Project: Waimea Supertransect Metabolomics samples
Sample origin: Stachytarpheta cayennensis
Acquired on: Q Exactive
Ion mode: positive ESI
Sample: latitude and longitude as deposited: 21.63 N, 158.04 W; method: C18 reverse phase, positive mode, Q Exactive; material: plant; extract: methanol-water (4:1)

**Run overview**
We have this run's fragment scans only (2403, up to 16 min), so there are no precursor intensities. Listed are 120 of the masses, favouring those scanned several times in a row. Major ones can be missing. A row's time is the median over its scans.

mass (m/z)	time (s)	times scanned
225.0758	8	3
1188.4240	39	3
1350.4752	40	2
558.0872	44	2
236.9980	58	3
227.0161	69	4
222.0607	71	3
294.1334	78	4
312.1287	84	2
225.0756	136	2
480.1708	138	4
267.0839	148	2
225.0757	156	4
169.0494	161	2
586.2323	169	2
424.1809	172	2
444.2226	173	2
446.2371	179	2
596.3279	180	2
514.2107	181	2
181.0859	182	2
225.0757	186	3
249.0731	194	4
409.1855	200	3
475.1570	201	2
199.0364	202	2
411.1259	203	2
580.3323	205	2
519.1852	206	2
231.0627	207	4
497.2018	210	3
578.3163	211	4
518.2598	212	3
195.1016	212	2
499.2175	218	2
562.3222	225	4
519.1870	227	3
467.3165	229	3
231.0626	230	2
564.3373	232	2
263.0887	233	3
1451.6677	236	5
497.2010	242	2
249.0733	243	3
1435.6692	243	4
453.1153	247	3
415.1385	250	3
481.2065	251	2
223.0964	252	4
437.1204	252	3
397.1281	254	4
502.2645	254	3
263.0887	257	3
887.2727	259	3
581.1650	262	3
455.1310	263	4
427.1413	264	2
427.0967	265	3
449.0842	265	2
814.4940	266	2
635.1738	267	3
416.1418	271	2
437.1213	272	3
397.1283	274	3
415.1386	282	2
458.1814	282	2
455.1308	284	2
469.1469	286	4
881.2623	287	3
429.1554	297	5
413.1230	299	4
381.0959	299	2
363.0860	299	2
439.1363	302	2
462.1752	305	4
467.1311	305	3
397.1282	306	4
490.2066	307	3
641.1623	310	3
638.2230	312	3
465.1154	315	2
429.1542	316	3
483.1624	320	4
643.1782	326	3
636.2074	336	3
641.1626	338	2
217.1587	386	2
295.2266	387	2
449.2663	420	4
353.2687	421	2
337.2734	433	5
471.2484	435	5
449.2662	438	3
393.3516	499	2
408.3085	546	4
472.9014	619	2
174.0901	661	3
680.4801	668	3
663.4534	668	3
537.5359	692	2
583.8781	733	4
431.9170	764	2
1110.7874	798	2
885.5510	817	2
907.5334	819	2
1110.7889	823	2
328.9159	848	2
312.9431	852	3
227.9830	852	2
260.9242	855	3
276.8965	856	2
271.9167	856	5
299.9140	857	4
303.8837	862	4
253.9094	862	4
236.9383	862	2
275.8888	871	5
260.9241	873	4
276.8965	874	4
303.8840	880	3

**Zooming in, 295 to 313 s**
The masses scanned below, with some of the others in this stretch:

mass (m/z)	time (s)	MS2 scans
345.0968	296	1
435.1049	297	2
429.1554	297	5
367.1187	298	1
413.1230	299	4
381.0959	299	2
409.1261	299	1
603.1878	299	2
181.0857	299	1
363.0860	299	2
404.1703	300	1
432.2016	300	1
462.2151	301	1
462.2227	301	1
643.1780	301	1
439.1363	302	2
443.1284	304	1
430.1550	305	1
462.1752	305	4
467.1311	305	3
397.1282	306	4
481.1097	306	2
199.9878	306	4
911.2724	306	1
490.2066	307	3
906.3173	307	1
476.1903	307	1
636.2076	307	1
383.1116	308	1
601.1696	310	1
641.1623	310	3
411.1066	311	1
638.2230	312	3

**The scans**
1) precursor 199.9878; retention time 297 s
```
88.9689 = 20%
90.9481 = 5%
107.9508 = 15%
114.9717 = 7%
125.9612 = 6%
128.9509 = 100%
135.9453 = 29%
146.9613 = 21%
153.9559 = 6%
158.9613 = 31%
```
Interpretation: Likely inorganic or metal-containing ion.

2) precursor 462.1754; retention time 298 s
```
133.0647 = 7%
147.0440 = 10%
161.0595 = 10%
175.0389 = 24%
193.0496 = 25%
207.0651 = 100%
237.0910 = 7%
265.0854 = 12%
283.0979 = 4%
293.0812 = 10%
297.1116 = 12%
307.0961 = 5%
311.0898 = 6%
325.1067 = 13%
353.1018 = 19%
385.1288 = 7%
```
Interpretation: C23H28NO9+; most likely C23H24O9 as [M+NH4]+. No structure assigned.
Assigned peaks: 385.1288 = C21H21O7+ loss of C2H7NO2; 353.1018 = C20H17O6+; 325.1067 = C19H17O5+ loss of C4H11NO4; 283.0979 = C17H15O4+ loss of C6H13NO5; 265.0854 = C17H13O3+ loss of C6H15NO6; 237.0910 = C16H13O2+; 207.0651 = C11H11O4+; 193.0496 = C10H9O4+; 175.0389 = C10H7O3+; 161.0595 = C10H9O2+; 147.0440 = C9H7O2+; 133.0647 = C9H9O+

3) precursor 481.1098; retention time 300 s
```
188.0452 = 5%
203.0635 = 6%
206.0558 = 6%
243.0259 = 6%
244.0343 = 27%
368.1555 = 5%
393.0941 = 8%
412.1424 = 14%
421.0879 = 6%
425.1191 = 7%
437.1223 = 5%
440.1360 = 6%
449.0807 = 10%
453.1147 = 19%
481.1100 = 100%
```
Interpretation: Ion formula probably C23H22NaO10+. Another ion of the same compound would help confirm this.

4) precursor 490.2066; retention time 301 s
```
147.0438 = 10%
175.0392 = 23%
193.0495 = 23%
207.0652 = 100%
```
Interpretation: Ion formula probably C25H32NO9+.
Assigned peaks: 207.0652 = C11H11O4+; 193.0495 = C10H9O4+; 175.0392 = C10H7O3+; 147.0438 = C9H7O2+

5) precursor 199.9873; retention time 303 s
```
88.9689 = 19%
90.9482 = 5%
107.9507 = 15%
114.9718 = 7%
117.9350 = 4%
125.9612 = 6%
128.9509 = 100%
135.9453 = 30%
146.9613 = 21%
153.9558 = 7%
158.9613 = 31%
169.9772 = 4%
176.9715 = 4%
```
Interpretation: Likely inorganic or metal-containing ion.

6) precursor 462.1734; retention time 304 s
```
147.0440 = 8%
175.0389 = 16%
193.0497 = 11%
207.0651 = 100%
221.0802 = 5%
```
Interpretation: C23H28NO9+; most likely C23H24O9 as [M+NH4]+. No structure assigned.
Assigned peaks: 221.0802 = C12H13O4+; 207.0651 = C11H11O4+; 193.0497 = C10H9O4+; 175.0389 = C10H7O3+; 147.0440 = C9H7O2+

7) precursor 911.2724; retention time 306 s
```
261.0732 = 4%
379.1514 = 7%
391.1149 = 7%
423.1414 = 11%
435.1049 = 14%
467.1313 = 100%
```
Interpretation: Appears at about the same time as scan 2, and the two masses fit one molecule, C23H24O9, as [M+NH4]+ there and [2M+Na]+ here. So this ion is probably C46H48NaO18+.
Assigned peaks: 467.1313 = C23H24NaO9+; 435.1049 = C22H20NaO8+; 423.1414 = C22H24NaO7+; 391.1149 = C21H20NaO6+; 379.1514 = C21H24NaO5+; 261.0732 = C12H14NaO5+

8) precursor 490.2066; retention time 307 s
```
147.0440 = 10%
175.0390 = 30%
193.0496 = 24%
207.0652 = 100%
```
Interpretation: Ion formula probably C25H32NO9+.
Assigned peaks: 207.0652 = C11H11O4+; 193.0496 = C10H9O4+; 175.0390 = C10H7O3+; 147.0440 = C9H7O2+

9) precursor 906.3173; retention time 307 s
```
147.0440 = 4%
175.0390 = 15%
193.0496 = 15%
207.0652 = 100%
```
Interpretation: Elutes with scan 2, and the two masses fit one molecule, C23H24O9, as [M+NH4]+ there and [2M+NH4]+ here. So this ion is probably C46H52NO18+.
Assigned peaks: 207.0652 = C11H11O4+; 193.0496 = C10H9O4+; 175.0390 = C10H7O3+; 147.0440 = C9H7O2+

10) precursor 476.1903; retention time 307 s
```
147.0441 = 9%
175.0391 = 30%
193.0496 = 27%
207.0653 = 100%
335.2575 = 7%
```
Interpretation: Ion formula probably C24H30NO9+. Another ion of the same compound would help confirm this.
Assigned peaks: 207.0653 = C11H11O4+; 193.0496 = C10H9O4+; 175.0391 = C10H7O3+; 147.0441 = C9H7O2+

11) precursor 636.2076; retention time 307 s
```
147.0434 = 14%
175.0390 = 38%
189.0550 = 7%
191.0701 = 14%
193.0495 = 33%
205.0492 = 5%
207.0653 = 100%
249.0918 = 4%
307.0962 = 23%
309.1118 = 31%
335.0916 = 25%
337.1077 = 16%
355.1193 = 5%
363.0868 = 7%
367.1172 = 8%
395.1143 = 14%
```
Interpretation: Ion formula probably C33H34NO12+.
Assigned peaks: 395.1143 = C22H19O7+; 367.1172 = C21H19O6+; 363.0868 = C21H15O6+; 355.1193 = C20H19O6+; 337.1077 = C20H17O5+; 335.0916 = C20H15O5+; 309.1118 = C19H17O4+; 307.0962 = C19H15O4+; 249.0918 = C17H13O2+; 207.0653 = C11H11O4+; 205.0492 = C11H9O4+; 193.0495 = C10H9O4+; 191.0701 = C11H11O3+; 189.0550 = C11H9O3+; 175.0390 = C10H7O3+; 147.0434 = C9H7O2+

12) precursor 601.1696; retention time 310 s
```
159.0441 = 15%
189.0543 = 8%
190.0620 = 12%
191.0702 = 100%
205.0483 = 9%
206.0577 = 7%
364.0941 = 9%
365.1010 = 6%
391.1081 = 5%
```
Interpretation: Ion formula probably C33H29O11+. Another ion of the same compound would help confirm this.
Assigned peaks: 191.0702 = C11H11O3+; 190.0620 = C11H10O3+•; 189.0543 = C11H9O3+; 159.0441 = C10H7O2+

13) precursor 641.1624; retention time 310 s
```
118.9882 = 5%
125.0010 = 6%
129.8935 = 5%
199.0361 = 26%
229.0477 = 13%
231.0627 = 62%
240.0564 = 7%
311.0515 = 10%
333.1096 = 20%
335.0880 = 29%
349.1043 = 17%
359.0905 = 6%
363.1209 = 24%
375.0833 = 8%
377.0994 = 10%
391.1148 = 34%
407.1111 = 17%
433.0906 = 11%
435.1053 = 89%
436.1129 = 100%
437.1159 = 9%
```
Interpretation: Ion formula probably C33H30NaO12+. Another ion of the same compound would help confirm this.
Assigned peaks: 436.1129 = C22H21NaO8+•; 435.1053 = C22H20NaO8+; 433.0906 = C22H18NaO8+; 407.1111 = C21H20NaO7+; 391.1148 = C21H20NaO6+; 377.0994 = C20H18NaO6+; 375.0833 = C20H16NaO6+; 363.1209 = C20H20NaO5+; 359.0905 = C20H16NaO5+; 349.1043 = C19H18NaO5+; 333.1096 = C19H18NaO4+; 231.0627 = C11H12NaO4+; 229.0477 = C11H10NaO4+; 199.0361 = C10H8NaO3+

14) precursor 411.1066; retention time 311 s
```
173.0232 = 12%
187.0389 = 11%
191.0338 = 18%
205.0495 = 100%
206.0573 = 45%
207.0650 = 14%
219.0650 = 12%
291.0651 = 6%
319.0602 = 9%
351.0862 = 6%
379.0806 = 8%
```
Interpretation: Ion formula probably C22H19O8+.
Assigned peaks: 379.0806 = C21H15O7+ loss of CH4O; 351.0862 = C20H15O6+ loss of C2H4O2; 319.0602 = C19H11O5+ loss of C3H8O3; 291.0651 = C18H11O4+ loss of C4H8O4; 219.0650 = C12H11O4+ loss of C10H8O4; 207.0650 = C11H11O4+; 206.0573 = C11H10O4+•; 205.0495 = C11H9O4+; 191.0338 = C10H7O4+; 187.0389 = C11H7O3+

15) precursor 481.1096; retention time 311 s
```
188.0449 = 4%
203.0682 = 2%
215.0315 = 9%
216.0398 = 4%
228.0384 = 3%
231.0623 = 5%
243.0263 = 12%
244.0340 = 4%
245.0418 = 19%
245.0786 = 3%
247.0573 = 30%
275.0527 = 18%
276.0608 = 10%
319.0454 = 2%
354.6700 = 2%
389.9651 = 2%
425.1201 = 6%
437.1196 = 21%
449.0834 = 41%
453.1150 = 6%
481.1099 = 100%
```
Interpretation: C23H22NaO10+; most likely C23H22O10 as [M+Na]+. No structure assigned.
Assigned peaks: 481.1099 = C23H22NaO10+ (precursor); 453.1150 = C22H22NaO9+ loss of CO; 425.1201 = C21H22NaO8+ loss of C2O2; 319.0454 = C15H11O8+ loss of C8H11NaO2; 276.0608 = C12H13NaO6+•; 275.0527 = C12H12NaO6+; 247.0573 = C11H12NaO5+; 245.0786 = C12H14NaO4+; 245.0418 = C11H10NaO5+; 244.0340 = C11H9NaO5+•; 243.0263 = C11H8NaO5+; 231.0623 = C11H12NaO4+; 215.0315 = C10H8NaO4+; 203.0682 = C10H12NaO3+

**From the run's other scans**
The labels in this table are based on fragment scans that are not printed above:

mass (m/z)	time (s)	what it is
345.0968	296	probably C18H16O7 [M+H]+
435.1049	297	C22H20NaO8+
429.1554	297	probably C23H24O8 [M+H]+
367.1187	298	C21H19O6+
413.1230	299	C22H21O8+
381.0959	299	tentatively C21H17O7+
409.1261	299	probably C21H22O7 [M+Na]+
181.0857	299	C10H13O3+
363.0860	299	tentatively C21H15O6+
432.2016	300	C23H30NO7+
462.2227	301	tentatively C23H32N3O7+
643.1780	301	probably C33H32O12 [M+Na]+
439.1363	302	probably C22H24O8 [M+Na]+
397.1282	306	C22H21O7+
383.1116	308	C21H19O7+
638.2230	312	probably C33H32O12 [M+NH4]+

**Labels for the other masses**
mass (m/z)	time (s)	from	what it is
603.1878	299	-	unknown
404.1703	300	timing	probably [M+NH4]+ of the molecule that gives 409.1261 (C21H22O7)
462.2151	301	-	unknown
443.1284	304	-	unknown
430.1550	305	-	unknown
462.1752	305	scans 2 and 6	probably C23H24O9 [M+NH4]+
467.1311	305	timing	probably [M+Na]+ of the molecule that gives 462.1752 (C23H24O9)
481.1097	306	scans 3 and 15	probably C23H22O10 [M+Na]+
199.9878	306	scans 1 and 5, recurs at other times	probably an inorganic or metal-containing ion (perhaps background, or a peak's tail)
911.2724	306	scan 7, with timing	probably [2M+Na]+ of the molecule that gives 462.1752 (C23H24O9)
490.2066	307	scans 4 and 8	tentatively C25H32NO9+
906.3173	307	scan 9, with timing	probably [2M+NH4]+ of the molecule that gives 462.1752 (C23H24O9)
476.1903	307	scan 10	tentatively C24H30NO9+
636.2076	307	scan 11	tentatively C33H34NO12+
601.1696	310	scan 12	tentatively C33H29O11+
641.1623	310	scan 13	tentatively C33H30NaO12+
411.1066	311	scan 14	tentatively C22H19O8+

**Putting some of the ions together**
- At 299 s, 2 masses probably come from one molecule, C21H22O7: 409.1261 [M+Na]+ and 404.1703 [M+NH4]+.
- At 305 s, 4 masses probably come from one molecule, C23H24O9: 462.1752 [M+NH4]+, 467.1311 [M+Na]+, 911.2724 [2M+Na]+ and 906.3173 [2M+NH4]+.